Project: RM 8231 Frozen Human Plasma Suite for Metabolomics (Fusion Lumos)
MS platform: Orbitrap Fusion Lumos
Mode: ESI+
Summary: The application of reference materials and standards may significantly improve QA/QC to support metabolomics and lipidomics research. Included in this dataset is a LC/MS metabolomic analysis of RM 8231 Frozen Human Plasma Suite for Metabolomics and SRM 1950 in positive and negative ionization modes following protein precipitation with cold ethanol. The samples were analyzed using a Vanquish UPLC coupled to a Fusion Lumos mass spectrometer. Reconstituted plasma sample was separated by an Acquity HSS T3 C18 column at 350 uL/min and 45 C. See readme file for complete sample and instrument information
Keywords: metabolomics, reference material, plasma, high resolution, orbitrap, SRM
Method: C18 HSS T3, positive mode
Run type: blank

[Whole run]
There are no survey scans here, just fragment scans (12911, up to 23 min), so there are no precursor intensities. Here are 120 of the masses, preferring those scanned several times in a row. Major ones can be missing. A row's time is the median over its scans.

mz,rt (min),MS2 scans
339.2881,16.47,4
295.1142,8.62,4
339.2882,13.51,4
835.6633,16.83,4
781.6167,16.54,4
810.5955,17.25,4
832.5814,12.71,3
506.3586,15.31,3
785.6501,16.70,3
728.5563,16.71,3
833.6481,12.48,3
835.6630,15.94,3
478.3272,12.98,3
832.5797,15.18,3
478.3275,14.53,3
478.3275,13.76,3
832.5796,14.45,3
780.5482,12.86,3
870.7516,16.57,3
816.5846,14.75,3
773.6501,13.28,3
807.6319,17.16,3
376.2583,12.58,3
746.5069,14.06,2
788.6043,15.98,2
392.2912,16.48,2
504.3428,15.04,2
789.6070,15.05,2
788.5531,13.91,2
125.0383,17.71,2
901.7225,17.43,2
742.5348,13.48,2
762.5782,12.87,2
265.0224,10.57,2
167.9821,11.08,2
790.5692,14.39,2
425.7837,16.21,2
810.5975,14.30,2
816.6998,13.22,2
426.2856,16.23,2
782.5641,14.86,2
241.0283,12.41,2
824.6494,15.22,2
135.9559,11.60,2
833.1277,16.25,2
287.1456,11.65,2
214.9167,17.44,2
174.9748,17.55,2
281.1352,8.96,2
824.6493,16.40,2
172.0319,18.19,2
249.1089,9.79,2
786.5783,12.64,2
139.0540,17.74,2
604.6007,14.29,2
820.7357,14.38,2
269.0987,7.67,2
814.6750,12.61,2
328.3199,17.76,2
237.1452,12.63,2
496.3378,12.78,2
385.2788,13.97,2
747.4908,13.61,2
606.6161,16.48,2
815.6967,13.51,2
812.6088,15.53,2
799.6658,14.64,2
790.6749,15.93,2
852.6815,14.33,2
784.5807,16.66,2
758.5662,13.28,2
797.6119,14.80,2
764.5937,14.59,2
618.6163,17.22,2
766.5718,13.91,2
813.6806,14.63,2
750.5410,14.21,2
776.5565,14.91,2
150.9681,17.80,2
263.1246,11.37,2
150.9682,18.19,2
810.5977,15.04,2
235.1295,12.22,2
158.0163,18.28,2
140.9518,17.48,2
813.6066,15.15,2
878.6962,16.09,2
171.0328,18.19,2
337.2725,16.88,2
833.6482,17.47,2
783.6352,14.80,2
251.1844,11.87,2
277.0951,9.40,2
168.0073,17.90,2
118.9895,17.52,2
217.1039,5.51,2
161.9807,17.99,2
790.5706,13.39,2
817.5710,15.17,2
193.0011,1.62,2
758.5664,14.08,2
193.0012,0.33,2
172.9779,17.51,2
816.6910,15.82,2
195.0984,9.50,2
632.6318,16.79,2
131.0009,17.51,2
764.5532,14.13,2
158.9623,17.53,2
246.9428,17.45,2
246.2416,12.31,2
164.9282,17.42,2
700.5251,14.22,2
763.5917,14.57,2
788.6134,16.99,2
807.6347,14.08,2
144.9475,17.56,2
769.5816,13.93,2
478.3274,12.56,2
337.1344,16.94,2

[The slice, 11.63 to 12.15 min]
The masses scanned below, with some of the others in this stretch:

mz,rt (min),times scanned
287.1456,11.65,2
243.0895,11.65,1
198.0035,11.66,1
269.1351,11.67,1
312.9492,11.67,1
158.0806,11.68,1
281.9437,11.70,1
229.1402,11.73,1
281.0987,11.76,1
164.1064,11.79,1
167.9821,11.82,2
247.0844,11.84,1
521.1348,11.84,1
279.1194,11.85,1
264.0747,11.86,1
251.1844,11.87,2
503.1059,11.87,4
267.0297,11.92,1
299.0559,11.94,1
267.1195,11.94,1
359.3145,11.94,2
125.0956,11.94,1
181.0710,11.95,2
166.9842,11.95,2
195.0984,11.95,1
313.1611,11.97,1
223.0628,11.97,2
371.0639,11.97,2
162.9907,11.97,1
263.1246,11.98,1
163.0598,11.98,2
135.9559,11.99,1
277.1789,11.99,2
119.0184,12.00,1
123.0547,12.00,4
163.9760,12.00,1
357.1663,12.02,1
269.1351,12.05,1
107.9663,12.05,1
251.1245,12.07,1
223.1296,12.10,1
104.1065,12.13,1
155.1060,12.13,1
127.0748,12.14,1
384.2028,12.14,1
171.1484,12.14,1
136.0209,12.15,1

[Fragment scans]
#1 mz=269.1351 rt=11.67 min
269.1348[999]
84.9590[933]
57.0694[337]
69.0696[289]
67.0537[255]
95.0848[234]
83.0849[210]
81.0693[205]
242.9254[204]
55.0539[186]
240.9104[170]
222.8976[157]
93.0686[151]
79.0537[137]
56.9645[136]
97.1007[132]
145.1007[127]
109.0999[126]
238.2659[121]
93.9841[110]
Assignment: Ion formula probably C12H22NaO5+. This ion alone may not settle the call.
Peaks: 269.1348: precursor | 145.1007: C11H13+ | 109.0999: C8H13+ | 97.1007: C7H13+ | 95.0848: C7H11+ | 93.0686: C7H9+ | 83.0849: C6H11+ | 81.0693: C6H9+ | 79.0537: C6H7+ | 69.0696: C5H9+ | 67.0537: C5H7+ | 57.0694: C4H9+ | 55.0539: C4H7+

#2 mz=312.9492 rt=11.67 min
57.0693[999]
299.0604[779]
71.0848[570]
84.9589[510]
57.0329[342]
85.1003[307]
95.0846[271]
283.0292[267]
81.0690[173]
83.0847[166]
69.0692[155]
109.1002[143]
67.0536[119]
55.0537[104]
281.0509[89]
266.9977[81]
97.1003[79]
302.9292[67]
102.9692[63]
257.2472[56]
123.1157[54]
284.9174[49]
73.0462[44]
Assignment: Likely metal adduct ion.

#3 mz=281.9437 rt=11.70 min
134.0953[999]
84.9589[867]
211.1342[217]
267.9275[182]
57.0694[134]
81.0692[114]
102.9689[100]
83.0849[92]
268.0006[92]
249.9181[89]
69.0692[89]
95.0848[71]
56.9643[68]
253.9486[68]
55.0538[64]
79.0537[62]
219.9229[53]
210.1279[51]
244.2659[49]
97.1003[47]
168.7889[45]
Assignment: Low-mass fragments fit 81.0692 C6H9+, 79.0537 C6H7+, 69.0692 C5H9+, 57.0694 C4H9+, 55.0538 C4H7+. No formula scored well. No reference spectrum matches.

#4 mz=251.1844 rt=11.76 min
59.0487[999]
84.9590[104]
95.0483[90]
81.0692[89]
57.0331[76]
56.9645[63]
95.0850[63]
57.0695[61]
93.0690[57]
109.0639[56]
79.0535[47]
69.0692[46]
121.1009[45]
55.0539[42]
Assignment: C12H27O5+; most likely C12H26O5 as [M+H]+. No structure assigned. Class: Organooxygen compounds.
Peaks: 121.1009: C9H13+ | 109.0639: C7H9O+ | 95.0850: C7H11+ | 95.0483: C6H7O+ | 93.0690: C7H9+ | 81.0692: C6H9+ | 79.0535: C6H7+ | 69.0692: C5H9+ | 59.0487: C3H7O+ | 57.0695: C4H9+ | 57.0331: C3H5O+ | 55.0539: C4H7+
Candidates for C12H26O5 [M+H]+, with the chance of each: Tetrapropylene glycol, CC(O)COC(C)COC(C)COC(C)CO, p=0.12 | something else, p=0.88

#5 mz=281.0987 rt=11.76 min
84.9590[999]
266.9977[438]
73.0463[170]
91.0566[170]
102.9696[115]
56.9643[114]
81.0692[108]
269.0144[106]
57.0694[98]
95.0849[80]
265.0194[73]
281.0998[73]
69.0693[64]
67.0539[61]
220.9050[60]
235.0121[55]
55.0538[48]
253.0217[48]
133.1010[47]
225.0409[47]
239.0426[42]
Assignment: Reads as calcium adduct ion (CaC12H21N2OS+).

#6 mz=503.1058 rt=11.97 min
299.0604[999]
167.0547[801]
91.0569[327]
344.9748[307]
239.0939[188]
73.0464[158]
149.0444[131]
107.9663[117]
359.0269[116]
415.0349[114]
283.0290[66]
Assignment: Likely siloxane background ion.

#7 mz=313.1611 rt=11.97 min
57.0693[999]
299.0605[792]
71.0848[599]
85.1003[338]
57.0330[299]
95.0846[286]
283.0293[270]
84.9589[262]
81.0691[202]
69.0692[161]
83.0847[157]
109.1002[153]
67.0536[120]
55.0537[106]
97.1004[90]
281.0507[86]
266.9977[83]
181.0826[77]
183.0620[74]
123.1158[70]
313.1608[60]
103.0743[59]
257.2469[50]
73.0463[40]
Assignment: Ion formula probably C14H26NaO6+. The call may need more than this one scan.
Peaks: 313.1608: precursor | 183.0620: C7H12NaO4+ | 181.0826: C8H14NaO3+ | 123.1158: C9H15+ | 109.1002: C8H13+ | 103.0743: C5H11O2+ | 97.1004: C7H13+ | 95.0846: C7H11+ | 85.1003: C6H13+ | 83.0847: C6H11+ | 81.0691: C6H9+ | 71.0848: C5H11+ | 69.0692: C5H9+ | 67.0536: C5H7+ | 57.0693: C4H9+ | 57.0330: C3H5O+ | 55.0537: C4H7+

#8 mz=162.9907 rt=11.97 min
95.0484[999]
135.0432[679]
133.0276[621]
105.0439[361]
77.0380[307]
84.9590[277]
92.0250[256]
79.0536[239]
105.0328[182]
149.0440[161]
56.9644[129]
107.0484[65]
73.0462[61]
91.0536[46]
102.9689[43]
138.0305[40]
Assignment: Reads as calcium adduct ion (CaC3H7O5+).

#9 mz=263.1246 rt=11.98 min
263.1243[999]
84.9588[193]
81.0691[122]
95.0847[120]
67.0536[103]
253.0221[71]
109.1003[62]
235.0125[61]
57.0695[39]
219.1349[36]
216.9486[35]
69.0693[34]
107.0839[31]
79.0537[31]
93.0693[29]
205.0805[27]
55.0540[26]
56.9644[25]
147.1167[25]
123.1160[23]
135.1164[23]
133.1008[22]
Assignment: Neutral losses: CO2 to 219.1349. Low-mass fragments fit 135.1164 C10H15+, 133.1008 C10H13+, 123.1160 C9H15+, 109.1003 C8H13+, 95.0847 C7H11+, 93.0693 C7H9+, 81.0691 C6H9+, 79.0537 C6H7+, 69.0693 C5H9+, 67.0536 C5H7+, 57.0695 C4H9+, 55.0540 C4H7+. No formula scored well. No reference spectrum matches.

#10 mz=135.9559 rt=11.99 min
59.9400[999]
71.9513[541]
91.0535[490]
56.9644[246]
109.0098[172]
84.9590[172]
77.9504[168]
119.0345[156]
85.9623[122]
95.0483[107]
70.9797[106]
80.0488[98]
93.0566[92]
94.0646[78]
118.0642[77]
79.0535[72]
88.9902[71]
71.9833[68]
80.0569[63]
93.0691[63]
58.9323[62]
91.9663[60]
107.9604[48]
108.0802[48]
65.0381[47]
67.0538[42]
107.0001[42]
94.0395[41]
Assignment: No formula scored well. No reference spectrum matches.

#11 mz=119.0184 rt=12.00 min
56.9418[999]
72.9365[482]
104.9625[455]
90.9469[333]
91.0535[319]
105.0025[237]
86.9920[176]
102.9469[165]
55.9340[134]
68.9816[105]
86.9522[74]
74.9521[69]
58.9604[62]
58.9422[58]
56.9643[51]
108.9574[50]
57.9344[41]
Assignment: Likely inorganic or metal-containing ion.

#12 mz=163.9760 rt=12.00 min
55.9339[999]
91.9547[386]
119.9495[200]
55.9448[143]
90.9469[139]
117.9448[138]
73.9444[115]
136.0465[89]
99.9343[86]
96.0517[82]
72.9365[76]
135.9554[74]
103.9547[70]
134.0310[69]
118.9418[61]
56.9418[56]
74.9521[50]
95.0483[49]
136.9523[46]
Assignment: Likely inorganic or metal-containing ion.

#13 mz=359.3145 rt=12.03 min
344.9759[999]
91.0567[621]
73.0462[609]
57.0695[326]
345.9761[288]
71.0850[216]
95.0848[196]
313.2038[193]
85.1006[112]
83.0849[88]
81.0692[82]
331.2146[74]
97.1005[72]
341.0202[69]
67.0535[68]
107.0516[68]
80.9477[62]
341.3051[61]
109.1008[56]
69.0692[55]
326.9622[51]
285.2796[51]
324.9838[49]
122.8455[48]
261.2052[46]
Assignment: Ion formula C21H43O4+; adduct and structure open. Some main peaks are unassigned, so the spectrum may be mixed.

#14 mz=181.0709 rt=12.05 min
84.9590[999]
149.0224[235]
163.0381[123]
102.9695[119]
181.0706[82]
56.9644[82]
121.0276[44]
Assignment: Ion formula probably C7H9N4O2+. This scan alone may not settle the call. Some main peaks are unassigned, so the spectrum may be mixed.

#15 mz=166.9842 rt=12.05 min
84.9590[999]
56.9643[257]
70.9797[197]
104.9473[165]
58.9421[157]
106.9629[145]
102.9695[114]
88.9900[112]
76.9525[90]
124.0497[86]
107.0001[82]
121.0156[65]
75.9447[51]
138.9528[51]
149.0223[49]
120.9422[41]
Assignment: Likely inorganic or metal-containing ion.

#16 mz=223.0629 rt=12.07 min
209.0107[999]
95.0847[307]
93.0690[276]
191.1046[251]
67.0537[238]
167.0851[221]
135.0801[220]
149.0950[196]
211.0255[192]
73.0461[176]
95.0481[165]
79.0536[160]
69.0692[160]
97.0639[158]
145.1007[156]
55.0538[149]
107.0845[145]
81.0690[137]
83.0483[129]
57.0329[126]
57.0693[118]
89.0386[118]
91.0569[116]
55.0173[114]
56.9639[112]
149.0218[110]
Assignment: Low-mass fragments fit 135.0801 C9H11O+, 107.0845 C8H11+, 97.0639 C6H9O+, 95.0847 C7H11+, 95.0481 C6H7O+, 93.0690 C7H9+, 83.0483 C5H7O+, 81.0690 C6H9+, 79.0536 C6H7+, 69.0692 C5H9+, 67.0537 C5H7+, 57.0693 C4H9+, 57.0329 C3H5O+, 55.0538 C4H7+, 55.0173 C3H3O+. No formula scored well. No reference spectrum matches.

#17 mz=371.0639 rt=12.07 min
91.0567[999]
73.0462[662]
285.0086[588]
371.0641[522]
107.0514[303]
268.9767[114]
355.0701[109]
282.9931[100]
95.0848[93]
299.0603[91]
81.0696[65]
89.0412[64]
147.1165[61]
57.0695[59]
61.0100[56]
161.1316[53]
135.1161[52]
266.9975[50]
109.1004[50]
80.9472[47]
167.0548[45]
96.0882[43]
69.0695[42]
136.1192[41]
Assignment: Likely siloxane background ion.

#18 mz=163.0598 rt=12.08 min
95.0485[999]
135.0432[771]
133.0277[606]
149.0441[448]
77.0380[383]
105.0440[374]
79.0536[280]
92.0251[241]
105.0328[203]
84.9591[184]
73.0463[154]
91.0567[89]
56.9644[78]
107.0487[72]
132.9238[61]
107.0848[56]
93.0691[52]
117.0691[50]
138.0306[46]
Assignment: Ion formula probably C6H11O5+. This ion alone may not settle the call.

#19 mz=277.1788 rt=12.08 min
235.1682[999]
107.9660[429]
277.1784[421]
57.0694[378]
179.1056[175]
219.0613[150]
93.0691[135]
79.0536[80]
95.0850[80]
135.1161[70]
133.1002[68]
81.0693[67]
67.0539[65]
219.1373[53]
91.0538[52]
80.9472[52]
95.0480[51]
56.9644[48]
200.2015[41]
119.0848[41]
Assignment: Ion formula C17H25O3+; adduct and structure open.
Peaks: 277.1784: precursor | 235.1682: C15H23O2+ | 219.1373: C14H19O2+ | 179.1056: C11H15O2+ | 135.1161: C10H15+ | 133.1002: C10H13+ | 119.0848: C9H11+ | 95.0850: C7H11+ | 95.0480: C6H7O+ | 93.0691: C7H9+ | 91.0538: C7H7+ | 81.0693: C6H9+ | 79.0536: C6H7+ | 67.0539: C5H7+ | 57.0694: C4H9+

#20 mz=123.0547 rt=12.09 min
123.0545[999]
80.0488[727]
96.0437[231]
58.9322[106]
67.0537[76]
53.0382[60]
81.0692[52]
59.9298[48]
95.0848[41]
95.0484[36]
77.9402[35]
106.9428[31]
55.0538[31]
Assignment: Tentative: Nicotinamide (C6H6N2O, [M+H]+), NC(=O)c1cccnc1, or a close isomer. Alternative with the same formula: Isonicotinamide (NC(=O)c1ccncc1). Belongs to Organoheterocyclic compounds / Pyridines and derivatives.
Peaks: 123.0545: precursor | 96.0437: C5H6NO+ | 80.0488: C5H6N+ | 53.0382: C4H5+

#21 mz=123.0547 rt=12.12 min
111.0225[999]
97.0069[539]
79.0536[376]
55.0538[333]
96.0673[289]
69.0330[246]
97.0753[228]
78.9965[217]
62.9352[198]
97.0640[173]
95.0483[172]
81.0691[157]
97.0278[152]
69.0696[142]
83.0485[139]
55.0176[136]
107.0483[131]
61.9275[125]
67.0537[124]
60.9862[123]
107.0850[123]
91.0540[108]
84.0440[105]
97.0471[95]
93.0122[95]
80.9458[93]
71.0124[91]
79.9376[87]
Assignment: Ion formula C6H7N2O+; adduct and structure open. This scan alone may not settle the call. Some main peaks are unassigned, so the spectrum may be mixed.

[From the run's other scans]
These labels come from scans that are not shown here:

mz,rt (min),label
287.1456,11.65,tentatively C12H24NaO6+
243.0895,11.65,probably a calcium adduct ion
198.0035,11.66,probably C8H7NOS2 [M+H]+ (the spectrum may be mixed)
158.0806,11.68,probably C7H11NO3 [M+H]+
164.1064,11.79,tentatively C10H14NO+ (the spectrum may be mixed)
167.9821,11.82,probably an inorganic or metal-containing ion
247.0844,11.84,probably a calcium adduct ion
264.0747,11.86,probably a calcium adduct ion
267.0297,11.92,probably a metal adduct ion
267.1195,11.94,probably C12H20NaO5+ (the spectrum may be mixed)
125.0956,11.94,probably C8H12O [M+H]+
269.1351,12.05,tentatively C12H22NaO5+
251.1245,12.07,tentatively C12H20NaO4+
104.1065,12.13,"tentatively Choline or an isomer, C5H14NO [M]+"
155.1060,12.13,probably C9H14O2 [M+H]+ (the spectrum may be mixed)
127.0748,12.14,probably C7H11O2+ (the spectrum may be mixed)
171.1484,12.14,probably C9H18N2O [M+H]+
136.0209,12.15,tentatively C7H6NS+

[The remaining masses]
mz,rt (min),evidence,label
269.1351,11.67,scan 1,tentatively C12H22NaO5+
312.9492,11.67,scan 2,probably a metal adduct ion
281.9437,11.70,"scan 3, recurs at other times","unknown (perhaps background, or a peak's tail)"
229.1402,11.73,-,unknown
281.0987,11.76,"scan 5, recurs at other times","probably a calcium adduct ion (perhaps background, or a peak's tail)"
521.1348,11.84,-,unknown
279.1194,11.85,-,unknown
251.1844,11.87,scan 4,probably C12H26O5 [M+H]+
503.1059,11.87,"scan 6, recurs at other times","probably a siloxane background ion (perhaps background, or a peak's tail)"
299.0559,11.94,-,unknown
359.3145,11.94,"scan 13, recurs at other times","probably C21H43O4+ (the spectrum may be mixed) (perhaps background, or a peak's tail)"
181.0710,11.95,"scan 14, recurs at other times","tentatively C7H9N4O2+ (the spectrum may be mixed) (perhaps background, or a peak's tail)"
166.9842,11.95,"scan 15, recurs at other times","probably an inorganic or metal-containing ion (perhaps background, or a peak's tail)"
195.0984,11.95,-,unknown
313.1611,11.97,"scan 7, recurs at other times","tentatively C14H26NaO6+ (perhaps background, or a peak's tail)"
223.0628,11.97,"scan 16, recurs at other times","unknown (perhaps background, or a peak's tail)"
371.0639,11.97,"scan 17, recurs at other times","probably a siloxane background ion (perhaps background, or a peak's tail)"
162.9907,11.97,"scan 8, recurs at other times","probably a calcium adduct ion (perhaps background, or a peak's tail)"
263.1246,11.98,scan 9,unknown
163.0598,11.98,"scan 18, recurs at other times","tentatively C6H11O5+ (perhaps background, or a peak's tail)"
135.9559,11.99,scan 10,unknown
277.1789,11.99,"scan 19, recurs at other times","C17H25O3+ (perhaps background, or a peak's tail)"
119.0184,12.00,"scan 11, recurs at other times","probably an inorganic or metal-containing ion (perhaps background, or a peak's tail)"
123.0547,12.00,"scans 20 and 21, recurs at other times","tentatively Nicotinamide or an isomer, C6H6N2O [M+H]+ (perhaps background, or a peak's tail)"
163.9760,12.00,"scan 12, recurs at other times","probably an inorganic or metal-containing ion (perhaps background, or a peak's tail)"
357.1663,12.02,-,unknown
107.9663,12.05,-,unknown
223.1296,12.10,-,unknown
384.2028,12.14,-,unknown